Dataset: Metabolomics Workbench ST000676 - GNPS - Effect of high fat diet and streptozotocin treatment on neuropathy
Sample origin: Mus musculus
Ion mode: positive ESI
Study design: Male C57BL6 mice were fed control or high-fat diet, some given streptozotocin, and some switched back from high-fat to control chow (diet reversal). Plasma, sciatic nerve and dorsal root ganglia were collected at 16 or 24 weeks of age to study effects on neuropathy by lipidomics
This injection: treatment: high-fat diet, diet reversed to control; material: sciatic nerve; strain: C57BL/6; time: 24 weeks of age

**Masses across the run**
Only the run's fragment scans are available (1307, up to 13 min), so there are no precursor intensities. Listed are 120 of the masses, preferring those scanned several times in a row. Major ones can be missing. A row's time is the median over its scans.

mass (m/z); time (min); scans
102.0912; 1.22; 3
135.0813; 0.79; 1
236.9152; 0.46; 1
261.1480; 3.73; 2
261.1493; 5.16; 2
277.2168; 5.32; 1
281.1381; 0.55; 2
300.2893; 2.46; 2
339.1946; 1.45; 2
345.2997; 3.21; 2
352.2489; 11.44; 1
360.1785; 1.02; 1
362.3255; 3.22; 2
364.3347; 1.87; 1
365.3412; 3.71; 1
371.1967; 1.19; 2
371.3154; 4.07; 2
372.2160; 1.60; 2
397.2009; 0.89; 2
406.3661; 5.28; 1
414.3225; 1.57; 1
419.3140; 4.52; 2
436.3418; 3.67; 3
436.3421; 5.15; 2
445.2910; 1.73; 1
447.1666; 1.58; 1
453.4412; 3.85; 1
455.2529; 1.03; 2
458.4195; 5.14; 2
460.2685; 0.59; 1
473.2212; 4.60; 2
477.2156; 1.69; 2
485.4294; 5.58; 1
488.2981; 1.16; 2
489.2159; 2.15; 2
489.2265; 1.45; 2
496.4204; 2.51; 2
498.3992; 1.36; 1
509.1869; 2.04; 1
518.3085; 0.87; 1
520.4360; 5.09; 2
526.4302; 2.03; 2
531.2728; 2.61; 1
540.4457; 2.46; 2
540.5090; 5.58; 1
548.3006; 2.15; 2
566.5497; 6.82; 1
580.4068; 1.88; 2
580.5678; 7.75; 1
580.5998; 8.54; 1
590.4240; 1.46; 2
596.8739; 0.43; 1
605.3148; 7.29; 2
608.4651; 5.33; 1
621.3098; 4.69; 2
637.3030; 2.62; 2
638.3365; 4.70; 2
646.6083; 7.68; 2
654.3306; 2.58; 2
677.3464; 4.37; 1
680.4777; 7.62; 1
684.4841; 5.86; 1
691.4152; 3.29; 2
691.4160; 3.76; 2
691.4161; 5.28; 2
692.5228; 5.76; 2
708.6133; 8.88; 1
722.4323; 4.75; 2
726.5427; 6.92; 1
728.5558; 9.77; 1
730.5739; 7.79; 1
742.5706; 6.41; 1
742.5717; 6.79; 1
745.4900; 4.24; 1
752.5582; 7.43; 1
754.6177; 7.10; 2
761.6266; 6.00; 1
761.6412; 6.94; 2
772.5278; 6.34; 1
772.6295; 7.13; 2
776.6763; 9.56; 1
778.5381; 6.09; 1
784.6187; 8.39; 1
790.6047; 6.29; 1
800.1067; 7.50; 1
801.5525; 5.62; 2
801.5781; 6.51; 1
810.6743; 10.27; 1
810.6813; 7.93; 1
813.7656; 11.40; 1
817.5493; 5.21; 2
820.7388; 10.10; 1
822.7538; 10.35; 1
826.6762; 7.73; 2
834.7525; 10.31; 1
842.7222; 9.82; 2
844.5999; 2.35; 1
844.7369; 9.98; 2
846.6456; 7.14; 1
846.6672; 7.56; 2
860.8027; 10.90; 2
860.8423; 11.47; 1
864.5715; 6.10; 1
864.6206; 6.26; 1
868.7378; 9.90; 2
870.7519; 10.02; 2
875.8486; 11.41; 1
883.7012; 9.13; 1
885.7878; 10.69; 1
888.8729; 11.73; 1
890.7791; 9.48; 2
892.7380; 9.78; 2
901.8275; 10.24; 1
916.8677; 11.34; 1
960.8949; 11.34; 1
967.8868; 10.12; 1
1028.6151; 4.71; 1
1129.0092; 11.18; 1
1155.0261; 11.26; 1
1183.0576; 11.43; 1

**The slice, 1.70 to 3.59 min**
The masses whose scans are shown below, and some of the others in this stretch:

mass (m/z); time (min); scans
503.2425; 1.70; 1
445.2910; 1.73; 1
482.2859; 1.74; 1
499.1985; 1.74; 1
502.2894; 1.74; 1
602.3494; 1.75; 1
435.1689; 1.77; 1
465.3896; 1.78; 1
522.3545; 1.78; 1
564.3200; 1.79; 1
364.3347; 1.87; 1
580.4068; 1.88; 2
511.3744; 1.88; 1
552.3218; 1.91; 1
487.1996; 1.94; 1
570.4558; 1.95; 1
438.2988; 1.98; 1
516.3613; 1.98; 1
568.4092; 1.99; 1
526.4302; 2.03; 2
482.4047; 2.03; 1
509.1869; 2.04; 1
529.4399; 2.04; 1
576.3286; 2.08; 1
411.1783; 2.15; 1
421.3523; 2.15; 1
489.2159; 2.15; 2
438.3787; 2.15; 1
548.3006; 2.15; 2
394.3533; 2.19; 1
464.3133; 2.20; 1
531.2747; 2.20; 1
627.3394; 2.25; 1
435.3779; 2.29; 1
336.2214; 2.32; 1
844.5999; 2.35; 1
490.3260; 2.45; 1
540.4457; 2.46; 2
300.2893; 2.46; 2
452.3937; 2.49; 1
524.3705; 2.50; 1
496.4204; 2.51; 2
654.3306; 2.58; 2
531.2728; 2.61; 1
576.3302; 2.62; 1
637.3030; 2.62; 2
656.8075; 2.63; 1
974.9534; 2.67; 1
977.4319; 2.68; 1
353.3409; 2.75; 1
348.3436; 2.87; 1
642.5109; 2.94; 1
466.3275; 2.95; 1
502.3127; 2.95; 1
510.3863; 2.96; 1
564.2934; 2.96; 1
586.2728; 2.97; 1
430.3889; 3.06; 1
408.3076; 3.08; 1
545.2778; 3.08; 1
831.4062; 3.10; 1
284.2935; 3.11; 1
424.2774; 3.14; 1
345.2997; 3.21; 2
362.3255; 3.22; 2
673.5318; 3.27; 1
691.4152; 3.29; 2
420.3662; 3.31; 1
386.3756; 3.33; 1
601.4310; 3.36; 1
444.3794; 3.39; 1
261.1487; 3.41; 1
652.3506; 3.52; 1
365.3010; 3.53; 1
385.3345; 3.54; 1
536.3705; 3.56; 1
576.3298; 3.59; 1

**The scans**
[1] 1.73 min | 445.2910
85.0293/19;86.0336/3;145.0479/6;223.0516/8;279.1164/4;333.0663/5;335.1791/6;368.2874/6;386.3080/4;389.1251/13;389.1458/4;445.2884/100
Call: Ion formula probably C22H46KO6+. This ion alone may not settle the call.

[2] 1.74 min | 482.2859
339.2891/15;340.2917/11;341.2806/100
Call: Ion formula probably C22H45NO8P+. A better scan would help confirm this.

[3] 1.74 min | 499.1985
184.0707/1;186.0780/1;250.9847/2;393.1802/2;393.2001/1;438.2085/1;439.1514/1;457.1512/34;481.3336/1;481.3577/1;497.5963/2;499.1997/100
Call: Ion formula probably C22H38NaO7P2+. This ion alone may not settle the call.
Assigned peaks: 250.9847 = C5H10NaO6P2+ | 457.1512 = C19H32NaO7P2+ (loss of C3H6) | 499.1997 = precursor

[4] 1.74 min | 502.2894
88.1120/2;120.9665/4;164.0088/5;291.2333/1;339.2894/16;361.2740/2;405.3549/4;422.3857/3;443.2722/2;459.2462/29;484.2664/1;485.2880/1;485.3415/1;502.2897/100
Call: Likely formula C23H46NO7P ([M+Na]+, ion C23H46NNaO7P+). Class: Glycerophospholipids.
Assigned peaks: 88.1120 = C5H14N+ | 164.0088 = C2H8NNaO4P+ | 339.2894 = C21H39O3+ | 459.2462 = C21H41NaO7P+ (loss of C2H5N) | 502.2897 = precursor

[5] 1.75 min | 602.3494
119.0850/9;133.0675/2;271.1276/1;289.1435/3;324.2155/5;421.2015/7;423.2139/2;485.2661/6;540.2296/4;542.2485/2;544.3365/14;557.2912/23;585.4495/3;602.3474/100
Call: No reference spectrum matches. Formula: undetermined. Losses from the precursor: C2H7N to 557.2912. Fragments with one fitting formula: 119.0850 C9H11+.

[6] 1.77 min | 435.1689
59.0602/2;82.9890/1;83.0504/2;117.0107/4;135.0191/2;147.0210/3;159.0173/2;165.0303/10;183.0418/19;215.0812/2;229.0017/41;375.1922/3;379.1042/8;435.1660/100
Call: Likely formula C19H32O7P2 ([M+H]+, ion C19H33O7P2+). Class: Benzene and substituted derivatives.
Structure candidates for C19H32O7P2 [M+H]+, most likely first: CC(C)(C)c1ccc(OP2OCC(CO)(COP(O)O)CO2)c(C(C)(C)C)c1 (in silico) 0.20 | not listed 0.80
Assigned peaks: 147.0210 = C5H8O3P+ | 165.0303 = C5H10O4P+ | 229.0017 = C5H11O6P2+ | 435.1660 = precursor

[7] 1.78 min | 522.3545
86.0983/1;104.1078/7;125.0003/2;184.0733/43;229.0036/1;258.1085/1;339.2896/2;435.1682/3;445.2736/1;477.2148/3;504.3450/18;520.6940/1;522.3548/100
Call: Lipid: LPC 18:1 (C26H52NO7P, [M+H]+).
Assigned peaks: 104.1078 = C5H14NO+ | 125.0003 = C2H6O4P+ | 184.0733 = C5H15NO4P+ | 339.2896 = C21H39O3+ | 504.3450 = C26H51NO6P+ (loss of H2O) | 522.3548 = precursor

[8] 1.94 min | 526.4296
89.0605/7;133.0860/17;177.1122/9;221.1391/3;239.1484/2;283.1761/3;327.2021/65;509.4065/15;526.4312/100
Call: Likely formula C27H56O8 ([M+NH4]+, ion C27H60NO8+). Class: Organooxygen compounds.
Assigned peaks: 283.1761 = C12H27O7+ | 327.2021 = C14H31O8+ | 509.4065 = C27H57O8+ (loss of NH3) | 526.4312 = precursor

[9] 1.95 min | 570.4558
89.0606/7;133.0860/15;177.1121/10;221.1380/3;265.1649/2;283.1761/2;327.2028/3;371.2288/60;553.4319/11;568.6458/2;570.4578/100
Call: Likely formula C29H60O9 ([M+NH4]+, ion C29H64NO9+). Class: Organooxygen compounds.
Structure candidates for C29H60O9 [M+NH4]+, most likely first: CCCCCCCCCCCC(C)OCCOCCOCCOCCOCCOCCOCCOCCO 0.23 | CCCCCCCCCCCCCOCCOCCOCCOCCOCCOCCOCCOCCO 0.06 | CCCCCCC(CCCCCC)OCCOCCOCCOCCOCCOCCOCCOCCO (in silico) 0.03 | not listed 0.68
Assigned peaks: 133.0860 = C6H13O3+ | 177.1121 = C8H17O4+ | 221.1380 = C10H21O5+ | 283.1761 = C12H27O7+ | 327.2028 = C14H31O8+ | 371.2288 = C16H35O9+ | 553.4319 = C29H61O9+ (loss of NH3) | 570.4578 = precursor

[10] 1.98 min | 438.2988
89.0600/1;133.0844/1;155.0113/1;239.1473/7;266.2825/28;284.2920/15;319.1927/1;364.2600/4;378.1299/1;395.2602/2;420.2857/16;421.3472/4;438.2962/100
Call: Lipid LPE O-16:1 (C21H44NO6P, [M+H]+); chains and positions are not fixed.
Assigned peaks: 266.2825 = C18H36N+ | 364.2600 = C18H39NO4P+ (loss of C3H6O2) | 420.2857 = C21H43NO5P+ (loss of H2O) | 438.2962 = precursor

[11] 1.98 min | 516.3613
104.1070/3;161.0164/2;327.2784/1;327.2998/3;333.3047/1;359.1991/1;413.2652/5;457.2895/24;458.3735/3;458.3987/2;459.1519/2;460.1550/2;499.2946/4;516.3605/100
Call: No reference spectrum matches. Formula: undetermined. Losses from the precursor: C3H9N to 457.2895. Fragments with one fitting formula: 104.1070 C5H14NO+.

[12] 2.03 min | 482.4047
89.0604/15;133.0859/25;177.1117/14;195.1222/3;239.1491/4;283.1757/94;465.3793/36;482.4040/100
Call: Likely formula C25H52O7 ([M+NH4]+, ion C25H56NO7+). Class: Organooxygen compounds.
Structure candidates for C25H52O7 [M+NH4]+, most likely first: CCCCCCCCCCCCCOCCOCCOCCOCCOCCOCCO 0.22 | CCCCCCCCCCCC(C)OCCOCCOCCOCCOCCOCCO (in silico) 0.10 | not listed 0.68
Assigned peaks: 239.1491 = C10H23O6+ | 283.1757 = C12H27O7+ | 465.3793 = C25H53O7+ (loss of NH3) | 482.4040 = precursor

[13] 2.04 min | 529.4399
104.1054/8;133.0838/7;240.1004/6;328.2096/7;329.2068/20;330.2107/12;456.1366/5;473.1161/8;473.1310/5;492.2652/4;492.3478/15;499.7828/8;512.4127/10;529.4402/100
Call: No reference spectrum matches. Formula: undetermined. Losses from the precursor: NH3 to 512.4127.

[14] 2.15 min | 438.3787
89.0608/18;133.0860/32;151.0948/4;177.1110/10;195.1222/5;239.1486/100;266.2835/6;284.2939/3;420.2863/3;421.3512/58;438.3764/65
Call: Likely formula C23H48O6 ([M+NH4]+, ion C23H52NO6+). Class: Organooxygen compounds.
Structure candidates for C23H48O6 [M+NH4]+, most likely first: 2-[2-[2-[2-(2-tridecoxyethoxy)ethoxy]ethoxy]ethoxy]ethanol, CCCCCCCCCCCCCOCCOCCOCCOCCOCCO 0.20 | CCCCCCCCCCCC(C)OCCOCCOCCOCCOCCO (in silico) 0.08 | CC(C)CC(C)CCCC(C)CCOCCOCCOCCOCCOCCO 0.03 | not listed 0.69
Assigned peaks: 195.1222 = C8H19O5+ | 239.1486 = C10H23O6+ | 421.3512 = C23H49O6+ (loss of NH3) | 438.3764 = precursor

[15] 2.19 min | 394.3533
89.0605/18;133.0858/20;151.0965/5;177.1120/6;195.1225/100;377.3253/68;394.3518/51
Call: Likely formula C21H44O5 ([M+NH4]+, ion C21H48NO5+).
Structure candidates for C21H44O5 [M+NH4]+, most likely first: 2-[2-[2-(2-tridecoxyethoxy)ethoxy]ethoxy]ethanol, CCCCCCCCCCCCCOCCOCCOCCOCCO 0.26 | 2-[2-[2-[2-(11-methyldodecoxy)ethoxy]ethoxy]ethoxy]ethanol, CC(C)CCCCCCCCCCOCCOCCOCCOCCO 0.03 | not listed 0.71
Assigned peaks: 151.0965 = C6H15O4+ | 195.1225 = C8H19O5+ | 377.3253 = C21H45O5+ (loss of NH3) | 394.3518 = precursor

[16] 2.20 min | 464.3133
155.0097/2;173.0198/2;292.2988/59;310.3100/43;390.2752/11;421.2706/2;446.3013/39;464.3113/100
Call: Lipid LPE O-18:2 (C23H46NO6P, [M+H]+); chains and positions are not fixed.
Assigned peaks: 155.0097 = C3H8O5P+ | 292.2988 = C20H38N+ | 310.3100 = C20H40NO+ | 390.2752 = C20H41NO4P+ (loss of C3H6O2) | 446.3013 = C23H45NO5P+ (loss of H2O) | 464.3113 = precursor

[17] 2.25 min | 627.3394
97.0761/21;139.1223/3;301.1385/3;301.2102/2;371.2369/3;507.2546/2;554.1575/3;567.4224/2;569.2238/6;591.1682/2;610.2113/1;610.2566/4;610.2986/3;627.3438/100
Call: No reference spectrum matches. Formula: undetermined. Fragments with one fitting formula: 139.1223 C8H15N2+, 97.0761 C5H9N2+.

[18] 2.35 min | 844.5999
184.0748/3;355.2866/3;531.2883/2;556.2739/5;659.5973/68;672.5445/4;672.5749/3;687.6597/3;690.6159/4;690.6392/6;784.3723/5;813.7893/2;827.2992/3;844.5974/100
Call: Level 3: PS 40:2 | C46H86NO10P | [M+H]+. Only the total of carbons and double bonds is known.
Assigned peaks: 659.5973 = C43H79O4+ | 690.6392 = C44H84NO4+ | 844.5974 = precursor

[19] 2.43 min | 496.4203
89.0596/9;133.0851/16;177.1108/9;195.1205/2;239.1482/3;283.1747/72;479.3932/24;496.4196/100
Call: Likely formula C26H54O7 ([M+NH4]+, ion C26H58NO7+).
Assigned peaks: 239.1482 = C10H23O6+ | 283.1747 = C12H27O7+ | 479.3932 = C26H55O7+ (loss of NH3) | 496.4196 = precursor

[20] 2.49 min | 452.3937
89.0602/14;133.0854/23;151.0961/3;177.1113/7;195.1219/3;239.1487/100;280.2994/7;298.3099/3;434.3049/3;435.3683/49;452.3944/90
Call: Likely formula C24H50O6 ([M+NH4]+, ion C24H54NO6+). Class: Organooxygen compounds.
Structure candidates for C24H50O6 [M+NH4]+, most likely first: CCCCCCCCCCCCCCOCCOCCOCCOCCOCCO 0.43 | CCCCCCCCCCCCC(C)OCCOCCOCCOCCOCCO (in silico) 0.05 | not listed 0.52
Assigned peaks: 239.1487 = C10H23O6+ | 435.3683 = C24H51O6+ (loss of NH3) | 452.3944 = precursor

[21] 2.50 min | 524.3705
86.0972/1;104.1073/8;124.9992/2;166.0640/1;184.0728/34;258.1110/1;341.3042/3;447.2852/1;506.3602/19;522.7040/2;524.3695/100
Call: Fragments are those of a lysophosphatidylcholine. Mass fits LPC 18:0, C26H54NO7P, as [M+H]+.
Assigned peaks: 104.1073 = C5H14NO+ | 124.9992 = C2H6O4P+ | 184.0728 = C5H15NO4P+ | 341.3042 = C21H41O3+ | 506.3602 = C26H53NO6P+ (loss of H2O) | 524.3695 = precursor

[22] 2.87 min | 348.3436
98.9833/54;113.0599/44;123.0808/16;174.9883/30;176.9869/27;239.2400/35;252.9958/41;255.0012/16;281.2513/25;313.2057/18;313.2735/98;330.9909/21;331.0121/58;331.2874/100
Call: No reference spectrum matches. Formula: undetermined. Fragments with one fitting formula: 123.0808 C8H11O+, 113.0599 C6H9O2+.

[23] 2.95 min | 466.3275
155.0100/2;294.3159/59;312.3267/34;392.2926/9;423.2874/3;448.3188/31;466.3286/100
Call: Likely formula C23H48NO6P ([M+H]+, ion C23H49NO6P+). Class: Glycerophospholipids.
Assigned peaks: 155.0100 = C3H8O5P+ | 294.3159 = C20H40N+ | 312.3267 = C20H42NO+ | 392.2926 = C20H43NO4P+ (loss of C3H6O2) | 423.2874 = C21H44O6P+ (loss of C2H5N) | 448.3188 = C23H47NO5P+ (loss of H2O) | 466.3286 = precursor

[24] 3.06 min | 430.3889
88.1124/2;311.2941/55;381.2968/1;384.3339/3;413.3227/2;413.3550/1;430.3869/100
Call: Ion formula probably C25H52NO4+. A better scan would help confirm this.
Assigned peaks: 311.2941 = C20H39O2+ | 430.3869 = precursor

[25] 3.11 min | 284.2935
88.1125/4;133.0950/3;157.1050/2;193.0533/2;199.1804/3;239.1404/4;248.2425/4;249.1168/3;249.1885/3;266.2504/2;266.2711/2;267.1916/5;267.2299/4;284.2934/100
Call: Ion formula probably C18H38NO+.

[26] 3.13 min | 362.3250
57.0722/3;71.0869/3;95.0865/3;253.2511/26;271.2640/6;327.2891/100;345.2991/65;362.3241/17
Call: Likely the lipid MG 17:0 (C20H40O4, [M+NH4]+).
Assigned peaks: 253.2511 = C17H33O+ | 271.2640 = C17H35O2+ (loss of C3H9NO2) | 327.2891 = C20H39O3+ (loss of H2O + NH3) | 345.2991 = C20H41O4+ (loss of NH3) | 362.3241 = precursor

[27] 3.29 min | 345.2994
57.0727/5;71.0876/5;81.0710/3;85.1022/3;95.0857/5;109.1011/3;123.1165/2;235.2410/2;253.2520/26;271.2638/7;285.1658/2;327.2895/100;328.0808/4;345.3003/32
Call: Appears at about the same time as scan 26, and the two masses fit one molecule, C20H40O4, as [M+NH4]+ there and [M+H]+ here. So this ion is probably C20H41O4+.
Assigned peaks: 95.0857 = C7H11+ | 253.2520 = C17H33O+ (loss of C3H8O3) | 271.2638 = C17H35O2+ (loss of C3H6O2) | 327.2895 = C20H39O3+ (loss of H2O) | 345.3003 = precursor

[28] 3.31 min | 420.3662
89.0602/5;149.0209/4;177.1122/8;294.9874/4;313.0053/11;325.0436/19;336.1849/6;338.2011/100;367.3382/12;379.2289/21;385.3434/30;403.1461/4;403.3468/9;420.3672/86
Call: Ion formula probably C23H50NO5+. A better scan would help confirm this. Much of the strong signal is not assigned to this ion.

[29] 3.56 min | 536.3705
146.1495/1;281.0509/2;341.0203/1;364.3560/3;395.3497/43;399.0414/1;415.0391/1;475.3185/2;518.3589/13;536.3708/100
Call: Lipid: LPE 22:1 (C27H54NO7P, [M+H]+).
Assigned peaks: 364.3560 = C24H46NO+ | 395.3497 = C25H47O3+ | 475.3185 = C25H48O6P+ (loss of C2H7NO) | 518.3589 = C27H53NO6P+ (loss of H2O) | 536.3708 = precursor

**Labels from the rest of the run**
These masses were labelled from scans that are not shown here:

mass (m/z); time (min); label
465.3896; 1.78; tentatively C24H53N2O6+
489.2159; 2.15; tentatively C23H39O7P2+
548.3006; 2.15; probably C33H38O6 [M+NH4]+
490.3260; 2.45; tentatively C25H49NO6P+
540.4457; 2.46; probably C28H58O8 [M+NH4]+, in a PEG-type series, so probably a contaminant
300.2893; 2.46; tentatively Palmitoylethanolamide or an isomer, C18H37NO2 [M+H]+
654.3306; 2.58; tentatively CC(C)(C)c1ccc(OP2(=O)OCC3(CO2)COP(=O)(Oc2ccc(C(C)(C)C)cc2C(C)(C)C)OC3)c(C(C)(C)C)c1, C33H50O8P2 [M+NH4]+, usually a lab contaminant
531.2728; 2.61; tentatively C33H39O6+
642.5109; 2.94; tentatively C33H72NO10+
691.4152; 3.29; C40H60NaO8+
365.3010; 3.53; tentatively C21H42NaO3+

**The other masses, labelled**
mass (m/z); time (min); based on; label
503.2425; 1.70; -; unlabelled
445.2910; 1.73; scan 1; tentatively C22H46KO6+
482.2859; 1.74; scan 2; tentatively C22H45NO8P+
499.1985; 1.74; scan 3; tentatively C22H38NaO7P2+
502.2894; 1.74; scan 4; probably C23H46NO7P [M+Na]+
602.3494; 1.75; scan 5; unlabelled
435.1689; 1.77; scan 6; probably C19H32O7P2 [M+H]+
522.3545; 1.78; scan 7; LPC 18:1, C26H52NO7P [M+H]+
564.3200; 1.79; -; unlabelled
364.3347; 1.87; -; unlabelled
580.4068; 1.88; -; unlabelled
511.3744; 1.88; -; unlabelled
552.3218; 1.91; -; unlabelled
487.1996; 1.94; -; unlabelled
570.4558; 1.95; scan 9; probably C29H60O9 [M+NH4]+, in a PEG-type series, so probably a contaminant
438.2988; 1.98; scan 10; LPE O-16:1, C21H44NO6P [M+H]+
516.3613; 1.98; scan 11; unlabelled
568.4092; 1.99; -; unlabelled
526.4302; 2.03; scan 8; probably C27H56O8 [M+NH4]+, in a PEG-type series, so probably a contaminant
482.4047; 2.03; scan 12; probably C25H52O7 [M+NH4]+, in a PEG-type series, so probably a contaminant
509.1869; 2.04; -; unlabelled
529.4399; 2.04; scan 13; unlabelled
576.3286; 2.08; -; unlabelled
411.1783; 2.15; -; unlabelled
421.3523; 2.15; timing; probably [M+H]+ of the molecule that gives 438.3787 (C23H48O6), in a PEG-type series, so probably a contaminant
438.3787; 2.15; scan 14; probably C23H48O6 [M+NH4]+, in a PEG-type series, so probably a contaminant
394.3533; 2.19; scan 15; probably C21H44O5 [M+NH4]+, in a PEG-type series, so probably a contaminant
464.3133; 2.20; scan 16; LPE O-18:2, C23H46NO6P [M+H]+
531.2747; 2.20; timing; probably [M+H]+ of the molecule that gives 548.3006 (C33H38O6)
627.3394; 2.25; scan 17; unlabelled
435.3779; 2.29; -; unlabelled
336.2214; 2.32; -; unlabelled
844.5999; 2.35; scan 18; PS 40:2, C46H86NO10P [M+H]+
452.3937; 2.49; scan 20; probably C24H50O6 [M+NH4]+, in a PEG-type series, so probably a contaminant
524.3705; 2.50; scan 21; LPC 18:0, C26H54NO7P [M+H]+
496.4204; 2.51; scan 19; probably C26H54O7 [M+NH4]+, in a PEG-type series, so probably a contaminant
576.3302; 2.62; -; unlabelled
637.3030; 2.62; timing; probably [M+H]+ of the molecule that gives 654.3306 (C33H50O8P2), usually a lab contaminant
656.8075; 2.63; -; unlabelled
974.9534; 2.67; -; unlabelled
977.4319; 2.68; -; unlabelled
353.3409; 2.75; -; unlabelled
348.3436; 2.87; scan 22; unlabelled
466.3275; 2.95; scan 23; probably C23H48NO6P [M+H]+
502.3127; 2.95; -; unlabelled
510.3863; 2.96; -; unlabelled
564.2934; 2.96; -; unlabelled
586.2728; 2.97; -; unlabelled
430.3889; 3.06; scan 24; tentatively C25H52NO4+
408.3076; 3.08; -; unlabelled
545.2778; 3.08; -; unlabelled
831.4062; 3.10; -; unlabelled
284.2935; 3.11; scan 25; tentatively C18H38NO+
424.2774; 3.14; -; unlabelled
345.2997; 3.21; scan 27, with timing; probably [M+H]+ of the molecule that gives 362.3255 (likely MG 17:0)
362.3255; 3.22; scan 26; likely MG 17:0, C20H40O4 [M+NH4]+
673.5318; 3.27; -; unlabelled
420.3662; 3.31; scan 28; tentatively C23H50NO5+ (the spectrum may be mixed)
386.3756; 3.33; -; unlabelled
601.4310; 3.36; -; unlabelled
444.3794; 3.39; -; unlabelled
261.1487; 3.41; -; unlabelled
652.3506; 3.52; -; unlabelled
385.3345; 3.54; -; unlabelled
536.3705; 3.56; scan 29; LPE 22:1, C27H54NO7P [M+H]+
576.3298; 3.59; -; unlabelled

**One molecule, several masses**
- At 2.15 min, 2 masses probably come from one molecule, C23H48O6, in a PEG-type series, so probably a contaminant: 438.3787 [M+NH4]+ and 421.3523 [M+H]+.
- At 2.15 min, 2 masses probably come from one molecule, C33H38O6: 548.3006 [M+NH4]+ and 531.2747 [M+H]+.
- At 2.58 min, 2 masses probably come from one molecule, tentatively CC(C)(C)c1ccc(OP2(=O)OCC3(CO2)COP(=O)(Oc2ccc(C(C)(C)C)cc2C(C)(C)C)OC3)c(C(C)(C)C)c1 (C33H50O8P2), usually a lab contaminant: 654.3306 [M+NH4]+ and 637.3030 [M+H]+.
- At 3.22 min, 2 masses probably come from one molecule, likely MG 17:0 (C20H40O4): 362.3255 [M+NH4]+ and 345.2997 [M+H]+.